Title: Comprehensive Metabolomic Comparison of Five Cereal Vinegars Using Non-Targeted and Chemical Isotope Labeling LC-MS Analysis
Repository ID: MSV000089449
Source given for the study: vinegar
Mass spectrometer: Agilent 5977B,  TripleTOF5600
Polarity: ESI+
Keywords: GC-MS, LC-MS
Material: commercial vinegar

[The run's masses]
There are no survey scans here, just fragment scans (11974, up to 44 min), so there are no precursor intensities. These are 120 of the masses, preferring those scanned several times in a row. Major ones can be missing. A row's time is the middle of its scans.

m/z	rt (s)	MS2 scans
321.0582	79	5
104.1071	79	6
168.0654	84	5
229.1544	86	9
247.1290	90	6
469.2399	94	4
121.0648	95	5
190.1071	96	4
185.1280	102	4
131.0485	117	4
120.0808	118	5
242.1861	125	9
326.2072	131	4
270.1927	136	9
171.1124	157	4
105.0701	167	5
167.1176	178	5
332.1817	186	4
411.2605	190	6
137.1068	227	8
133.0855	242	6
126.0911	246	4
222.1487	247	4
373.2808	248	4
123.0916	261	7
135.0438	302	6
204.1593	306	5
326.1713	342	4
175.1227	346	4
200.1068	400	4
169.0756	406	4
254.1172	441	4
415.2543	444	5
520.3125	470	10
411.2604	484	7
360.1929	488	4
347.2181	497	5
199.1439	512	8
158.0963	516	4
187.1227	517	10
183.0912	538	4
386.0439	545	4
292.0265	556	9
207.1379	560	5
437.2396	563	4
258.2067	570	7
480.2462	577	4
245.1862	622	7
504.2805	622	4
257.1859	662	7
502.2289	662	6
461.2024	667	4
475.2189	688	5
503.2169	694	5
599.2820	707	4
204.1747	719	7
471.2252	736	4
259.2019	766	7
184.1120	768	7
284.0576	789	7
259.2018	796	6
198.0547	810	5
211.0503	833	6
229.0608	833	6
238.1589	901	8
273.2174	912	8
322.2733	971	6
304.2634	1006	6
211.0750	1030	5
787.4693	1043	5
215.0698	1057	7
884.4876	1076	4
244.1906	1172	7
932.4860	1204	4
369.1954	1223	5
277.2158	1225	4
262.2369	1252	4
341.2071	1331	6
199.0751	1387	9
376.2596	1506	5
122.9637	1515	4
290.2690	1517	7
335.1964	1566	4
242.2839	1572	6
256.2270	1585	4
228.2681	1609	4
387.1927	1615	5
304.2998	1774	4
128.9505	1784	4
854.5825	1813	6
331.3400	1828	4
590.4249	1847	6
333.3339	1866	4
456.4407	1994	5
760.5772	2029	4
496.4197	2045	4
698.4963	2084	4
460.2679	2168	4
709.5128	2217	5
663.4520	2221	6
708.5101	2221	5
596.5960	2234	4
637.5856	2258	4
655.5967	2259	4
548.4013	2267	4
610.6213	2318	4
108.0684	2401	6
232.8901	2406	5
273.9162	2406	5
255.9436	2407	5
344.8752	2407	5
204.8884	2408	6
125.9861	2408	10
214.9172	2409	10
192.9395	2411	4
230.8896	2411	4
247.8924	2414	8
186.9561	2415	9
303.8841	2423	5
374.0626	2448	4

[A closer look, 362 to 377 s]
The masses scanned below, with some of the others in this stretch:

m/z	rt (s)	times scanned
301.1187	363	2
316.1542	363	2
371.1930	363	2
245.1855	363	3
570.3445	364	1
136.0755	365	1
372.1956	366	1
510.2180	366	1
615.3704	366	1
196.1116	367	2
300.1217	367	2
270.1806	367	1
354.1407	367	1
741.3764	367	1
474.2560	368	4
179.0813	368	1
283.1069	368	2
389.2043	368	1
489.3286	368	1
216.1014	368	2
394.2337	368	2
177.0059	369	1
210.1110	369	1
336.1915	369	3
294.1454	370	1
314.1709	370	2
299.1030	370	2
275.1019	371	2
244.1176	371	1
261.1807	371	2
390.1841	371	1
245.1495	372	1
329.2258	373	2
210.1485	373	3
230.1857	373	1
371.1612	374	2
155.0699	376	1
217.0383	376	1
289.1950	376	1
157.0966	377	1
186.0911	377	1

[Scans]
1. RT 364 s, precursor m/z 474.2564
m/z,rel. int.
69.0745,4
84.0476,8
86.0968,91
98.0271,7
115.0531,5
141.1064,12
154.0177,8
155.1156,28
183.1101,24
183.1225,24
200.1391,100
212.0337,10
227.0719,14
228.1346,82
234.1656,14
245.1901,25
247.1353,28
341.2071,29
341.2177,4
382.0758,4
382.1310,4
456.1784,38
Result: Likely formula C20H35N5O8 ([M+H]+, ion C20H36N5O8+).
Fragment ions: m/z 341.2071 C17H29N2O5+; m/z 247.1353 C18H17N+•; m/z 245.1901 C17H25O+; m/z 228.1346 C10H18N3O3+; m/z 227.0719 C14H11O3+; m/z 200.1391 C9H18N3O2+; m/z 183.1101 C4H15N4O4+; m/z 86.0968 C5H12N+

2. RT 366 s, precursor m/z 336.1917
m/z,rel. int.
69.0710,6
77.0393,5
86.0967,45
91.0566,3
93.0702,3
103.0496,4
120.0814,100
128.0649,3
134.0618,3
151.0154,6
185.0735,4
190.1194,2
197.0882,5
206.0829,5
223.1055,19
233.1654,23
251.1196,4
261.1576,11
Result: Likely formula C17H25N3O4 ([M+H]+, ion C17H26N3O4+). Class: Polypeptides.
Fragment ions: m/z 251.1196 C16H15N2O+; m/z 233.1654 C14H21N2O+; m/z 206.0829 C11H12NO3+; m/z 120.0814 C8H10N+; m/z 103.0496 C3H7N2O2+; m/z 86.0967 C5H12N+; m/z 77.0393 C6H5+; m/z 69.0710 C5H9+
Chance of each structure for C17H25N3O4 [M+H]+: 0.48 Ile-Phe-Gly, CCC(C)C(N)C(=O)NC(Cc1ccccc1)C(=O)NCC(=O)O; 0.52 something else

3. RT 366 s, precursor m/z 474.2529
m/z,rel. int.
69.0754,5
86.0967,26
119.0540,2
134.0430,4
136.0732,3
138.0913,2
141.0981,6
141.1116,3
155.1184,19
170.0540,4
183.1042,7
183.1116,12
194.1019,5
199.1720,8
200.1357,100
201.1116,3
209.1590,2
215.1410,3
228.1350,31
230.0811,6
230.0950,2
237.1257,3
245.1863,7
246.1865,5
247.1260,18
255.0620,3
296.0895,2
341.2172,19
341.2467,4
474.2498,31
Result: Likely formula C20H35N5O8 ([M+H]+, ion C20H36N5O8+).

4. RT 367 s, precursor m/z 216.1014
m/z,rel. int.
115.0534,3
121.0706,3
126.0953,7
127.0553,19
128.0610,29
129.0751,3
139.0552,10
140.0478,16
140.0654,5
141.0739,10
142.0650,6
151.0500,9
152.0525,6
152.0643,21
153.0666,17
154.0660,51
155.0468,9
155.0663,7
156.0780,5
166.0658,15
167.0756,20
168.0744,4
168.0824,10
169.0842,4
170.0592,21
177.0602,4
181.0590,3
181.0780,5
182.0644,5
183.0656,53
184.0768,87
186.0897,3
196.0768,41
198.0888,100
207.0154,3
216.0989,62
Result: Neutral losses: CH4O to 184.0768, C2H6O to 170.0592. Fragments with one fitting formula: 142.0650 C10H8N+, 127.0553 C10H7+.

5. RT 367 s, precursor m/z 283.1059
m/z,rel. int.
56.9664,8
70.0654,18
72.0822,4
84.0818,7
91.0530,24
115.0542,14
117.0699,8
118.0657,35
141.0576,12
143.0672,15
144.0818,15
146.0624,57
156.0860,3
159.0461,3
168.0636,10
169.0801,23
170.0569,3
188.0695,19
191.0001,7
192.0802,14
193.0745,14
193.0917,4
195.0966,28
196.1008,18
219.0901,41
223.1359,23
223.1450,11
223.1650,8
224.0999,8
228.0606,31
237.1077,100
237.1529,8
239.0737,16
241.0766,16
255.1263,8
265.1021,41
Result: Neutral losses: CH2O2 + H2O to 219.0901. Fragments with one fitting formula: 144.0818 C10H10N+, 118.0657 C8H8N+, 117.0699 C9H9+, 115.0542 C9H7+, 84.0818 C5H10N+, 70.0654 C4H8N+. Often a marker: 70.0654 (proline immonium); isomers are possible.

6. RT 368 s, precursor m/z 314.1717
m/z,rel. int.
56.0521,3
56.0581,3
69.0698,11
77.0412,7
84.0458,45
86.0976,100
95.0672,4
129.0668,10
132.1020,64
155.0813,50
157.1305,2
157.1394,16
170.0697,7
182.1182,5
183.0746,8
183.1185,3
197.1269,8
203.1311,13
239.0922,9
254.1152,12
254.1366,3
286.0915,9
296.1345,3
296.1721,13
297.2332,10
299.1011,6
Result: Fragments with one fitting formula: 86.0976 C5H12N+, 69.0698 C5H9+. Often a marker: 86.0976 (leucine or isoleucine immonium); isomers are possible.

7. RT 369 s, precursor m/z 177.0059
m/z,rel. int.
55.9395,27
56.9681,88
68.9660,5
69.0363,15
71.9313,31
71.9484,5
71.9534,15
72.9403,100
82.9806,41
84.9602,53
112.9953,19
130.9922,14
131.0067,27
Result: Likely inorganic or metal-containing ion.

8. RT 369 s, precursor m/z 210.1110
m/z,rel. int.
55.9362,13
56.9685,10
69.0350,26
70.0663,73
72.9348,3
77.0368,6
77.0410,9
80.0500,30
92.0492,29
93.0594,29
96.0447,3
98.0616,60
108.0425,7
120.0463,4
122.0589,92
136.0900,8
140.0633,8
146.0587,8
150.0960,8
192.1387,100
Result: Fragments with one fitting formula: 92.0492 C6H6N+, 80.0500 C5H6N+, 70.0663 C4H8N+. Often a marker: 70.0663 (proline immonium); isomers are possible.

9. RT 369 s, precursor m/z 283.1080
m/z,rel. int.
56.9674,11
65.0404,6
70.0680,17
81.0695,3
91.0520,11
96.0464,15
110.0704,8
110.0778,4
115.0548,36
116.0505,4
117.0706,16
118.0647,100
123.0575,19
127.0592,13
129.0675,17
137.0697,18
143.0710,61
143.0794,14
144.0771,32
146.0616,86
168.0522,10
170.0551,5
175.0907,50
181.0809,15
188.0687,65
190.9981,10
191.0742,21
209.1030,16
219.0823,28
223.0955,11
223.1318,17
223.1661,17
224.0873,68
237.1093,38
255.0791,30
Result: Fragments with one fitting formula: 143.0710 C7H11O3+, 118.0647 C8H8N+, 117.0706 C9H9+, 115.0548 C9H7+.

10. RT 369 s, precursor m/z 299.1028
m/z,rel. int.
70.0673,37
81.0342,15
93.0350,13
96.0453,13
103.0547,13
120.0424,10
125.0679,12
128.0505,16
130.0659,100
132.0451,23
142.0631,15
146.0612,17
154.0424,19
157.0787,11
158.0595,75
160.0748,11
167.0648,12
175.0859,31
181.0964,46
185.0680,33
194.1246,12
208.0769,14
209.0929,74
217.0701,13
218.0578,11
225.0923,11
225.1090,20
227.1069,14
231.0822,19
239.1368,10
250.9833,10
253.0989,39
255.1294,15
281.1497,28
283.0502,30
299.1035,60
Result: Likely formula C16H14N2O4 ([M+H]+, ion C16H15N2O4+).
Fragment ions: m/z 299.1035 C16H15N2O4+ (precursor); m/z 253.0989 C15H13N2O2+; m/z 227.1069 C15H15O2+; m/z 225.0923 C15H13O2+; m/z 218.0578 C12H10O4+•; m/z 208.0769 C14H10NO+; m/z 185.0680 C8H11NO4+•; m/z 175.0859 C10H11N2O+; m/z 160.0748 C10H10NO+; m/z 158.0595 C10H8NO+; m/z 154.0424 C11H6O+•; m/z 146.0612 C9H8NO+; m/z 132.0451 C8H6NO+; m/z 130.0659 C9H8N+; m/z 128.0505 C9H6N+; m/z 103.0547 C8H7+; m/z 96.0453 C5H6NO+; m/z 81.0342 C5H5O+

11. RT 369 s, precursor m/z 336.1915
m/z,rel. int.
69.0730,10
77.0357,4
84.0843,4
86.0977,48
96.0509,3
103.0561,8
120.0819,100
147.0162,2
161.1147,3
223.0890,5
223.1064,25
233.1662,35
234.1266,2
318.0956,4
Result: Likely formula C17H25N3O4 ([M+H]+, ion C17H26N3O4+). Class: Polypeptides.
Fragment ions: m/z 233.1662 C14H21N2O+; m/z 120.0819 C8H10N+; m/z 86.0977 C5H12N+
Chance of each structure for C17H25N3O4 [M+H]+: 0.48 Ile-Phe-Gly, CCC(C)C(N)C(=O)NC(Cc1ccccc1)C(=O)NCC(=O)O; 0.52 something else

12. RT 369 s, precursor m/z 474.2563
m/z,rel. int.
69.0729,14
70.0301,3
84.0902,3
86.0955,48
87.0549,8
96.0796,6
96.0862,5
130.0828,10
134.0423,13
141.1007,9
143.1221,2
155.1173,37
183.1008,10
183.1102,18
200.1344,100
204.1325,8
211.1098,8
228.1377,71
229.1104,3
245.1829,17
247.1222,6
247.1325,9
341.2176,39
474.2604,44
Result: Likely formula C20H35N5O8 ([M+H]+, ion C20H36N5O8+).
Fragment ions: m/z 474.2604 C20H36N5O8+ (precursor); m/z 247.1325 C15H19O3+; m/z 247.1222 C17H15N2+; m/z 228.1377 C15H18NO+; m/z 183.1102 C4H15N4O4+; m/z 155.1173 C8H15N2O+; m/z 87.0549 C3H7N2O+; m/z 86.0955 C5H12N+

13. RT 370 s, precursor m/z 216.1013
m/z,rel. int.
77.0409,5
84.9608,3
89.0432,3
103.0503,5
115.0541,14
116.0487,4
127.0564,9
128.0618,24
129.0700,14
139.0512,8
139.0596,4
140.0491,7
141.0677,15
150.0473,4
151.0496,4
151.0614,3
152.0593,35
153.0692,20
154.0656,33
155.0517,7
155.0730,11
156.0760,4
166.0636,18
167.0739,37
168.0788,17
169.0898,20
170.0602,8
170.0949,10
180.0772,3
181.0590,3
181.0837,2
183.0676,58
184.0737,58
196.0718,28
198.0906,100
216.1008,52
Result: Neutral losses: H2O to 198.0906. Fragments with one fitting formula: 129.0700 C10H9+, 115.0541 C9H7+.

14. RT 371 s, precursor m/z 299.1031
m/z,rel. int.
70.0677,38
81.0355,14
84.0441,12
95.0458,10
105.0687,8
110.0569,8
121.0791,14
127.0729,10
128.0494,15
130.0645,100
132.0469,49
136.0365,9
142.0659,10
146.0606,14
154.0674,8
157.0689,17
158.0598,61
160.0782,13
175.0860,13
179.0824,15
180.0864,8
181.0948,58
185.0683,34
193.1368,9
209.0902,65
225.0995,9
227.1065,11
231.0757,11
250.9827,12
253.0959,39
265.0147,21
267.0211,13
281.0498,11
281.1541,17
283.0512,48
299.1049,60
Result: Fragments with one fitting formula: 142.0659 C10H8N+, 128.0494 C9H6N+, 84.0441 C4H6NO+.

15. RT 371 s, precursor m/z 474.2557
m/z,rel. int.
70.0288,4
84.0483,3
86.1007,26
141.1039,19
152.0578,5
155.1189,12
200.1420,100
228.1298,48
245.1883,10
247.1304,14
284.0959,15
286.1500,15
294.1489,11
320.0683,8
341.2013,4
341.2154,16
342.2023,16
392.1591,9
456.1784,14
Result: Likely formula C20H35N5O8 ([M+H]+, ion C20H36N5O8+).
Fragment ions: m/z 342.2023 C16H28N3O5+; m/z 341.2013 C12H29N4O7+; m/z 247.1304 C10H19N2O5+; m/z 245.1883 C15H23N3+•; m/z 228.1298 C5H18N5O5+; m/z 155.1189 C8H15N2O+; m/z 152.0578 C5H6N5O+

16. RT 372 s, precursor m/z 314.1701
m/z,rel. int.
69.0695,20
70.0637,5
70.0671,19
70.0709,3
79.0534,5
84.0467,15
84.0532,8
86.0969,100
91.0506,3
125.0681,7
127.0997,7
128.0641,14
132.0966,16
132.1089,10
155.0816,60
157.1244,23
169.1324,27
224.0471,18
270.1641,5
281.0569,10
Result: Best ion formula, uncertain: C14H24N3O5+. This spectrum alone may not be enough to confirm it.
Fragment ions: m/z 155.0816 C7H11N2O2+; m/z 86.0969 C5H12N+; m/z 79.0534 C6H7+; m/z 69.0695 C5H9+

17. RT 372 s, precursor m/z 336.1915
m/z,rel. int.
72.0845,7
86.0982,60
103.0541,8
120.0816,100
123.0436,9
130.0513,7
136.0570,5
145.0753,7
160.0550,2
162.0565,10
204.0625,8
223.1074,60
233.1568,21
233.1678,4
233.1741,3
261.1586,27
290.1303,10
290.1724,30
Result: Likely formula C17H25N3O4 ([M+H]+, ion C17H26N3O4+). Class: Polypeptides. This scan alone may not settle the call.
Fragment ions: m/z 261.1586 C15H21N2O2+; m/z 223.1074 C11H15N2O3+; m/z 145.0753 C9H9N2+; m/z 123.0436 C7H7O2+; m/z 120.0816 C8H10N+; m/z 103.0541 C8H7+
Chance of each structure for C17H25N3O4 [M+H]+: 0.44 Ile-Phe-Gly, CCC(C)C(N)C(=O)NC(Cc1ccccc1)C(=O)NCC(=O)O; 0.56 something else

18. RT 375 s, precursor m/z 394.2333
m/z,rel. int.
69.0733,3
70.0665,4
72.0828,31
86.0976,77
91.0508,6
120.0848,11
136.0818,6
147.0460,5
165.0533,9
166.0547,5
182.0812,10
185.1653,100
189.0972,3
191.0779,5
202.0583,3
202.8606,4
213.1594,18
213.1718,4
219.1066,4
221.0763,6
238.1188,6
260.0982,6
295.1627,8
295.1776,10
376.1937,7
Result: Likely formula C20H31N3O5 ([M+H]+, ion C20H32N3O5+). Class: Polypeptides.
Fragment ions: m/z 238.1188 C11H16N3O3+; m/z 213.1594 C11H21N2O2+; m/z 185.1653 C10H21N2O+; m/z 182.0812 C9H12NO3+; m/z 91.0508 C2H7N2O2+; m/z 86.0976 C5H12N+
Chance of each structure for C20H31N3O5 [M+H]+: 0.24 Val-Ile-Tyr, CCC(C)C(NC(=O)C(N)C(C)C)C(=O)NC(Cc1ccc(O)cc1)C(=O)O; 0.04 Val-Leu-Tyr, CC(C)CC(NC(=O)C(N)C(C)C)C(=O)NC(Cc1ccc(O)cc1)C(=O)O; 0.72 something else

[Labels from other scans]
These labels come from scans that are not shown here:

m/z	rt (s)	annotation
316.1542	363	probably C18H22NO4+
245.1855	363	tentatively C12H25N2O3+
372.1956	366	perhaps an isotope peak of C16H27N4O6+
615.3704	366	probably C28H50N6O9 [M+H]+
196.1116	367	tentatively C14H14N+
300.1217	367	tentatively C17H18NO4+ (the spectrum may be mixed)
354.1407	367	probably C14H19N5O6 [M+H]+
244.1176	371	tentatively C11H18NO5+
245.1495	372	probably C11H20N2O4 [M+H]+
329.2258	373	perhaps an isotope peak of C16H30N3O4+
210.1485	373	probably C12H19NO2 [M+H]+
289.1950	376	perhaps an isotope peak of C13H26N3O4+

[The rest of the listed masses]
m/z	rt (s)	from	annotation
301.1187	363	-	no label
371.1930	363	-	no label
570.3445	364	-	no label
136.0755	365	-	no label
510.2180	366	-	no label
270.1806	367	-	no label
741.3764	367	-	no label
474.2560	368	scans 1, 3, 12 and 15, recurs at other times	probably C20H35N5O8 [M+H]+ (perhaps background, or a peak's tail)
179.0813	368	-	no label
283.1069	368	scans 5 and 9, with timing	probably [M+K]+ of the molecule that gives 245.1495 (C11H20N2O4)
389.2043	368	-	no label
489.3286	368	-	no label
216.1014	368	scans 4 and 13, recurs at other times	no label (perhaps background, or a peak's tail)
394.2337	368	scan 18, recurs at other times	probably C20H31N3O5 [M+H]+ (perhaps background, or a peak's tail)
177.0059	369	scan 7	probably an inorganic or metal-containing ion
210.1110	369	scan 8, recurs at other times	no label (perhaps background, or a peak's tail)
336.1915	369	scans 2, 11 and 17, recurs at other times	probably C17H25N3O4 [M+H]+ (perhaps background, or a peak's tail)
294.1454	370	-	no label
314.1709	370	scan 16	tentatively C14H24N3O5+
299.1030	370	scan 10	probably C16H14N2O4 [M+H]+
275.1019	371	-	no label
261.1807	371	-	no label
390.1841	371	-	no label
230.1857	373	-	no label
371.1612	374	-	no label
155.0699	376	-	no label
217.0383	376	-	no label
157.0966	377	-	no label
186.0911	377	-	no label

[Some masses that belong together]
- At 372 s, 2 masses probably come from one molecule, C11H20N2O4: 245.1495 [M+H]+ and 283.1069 [M+K]+.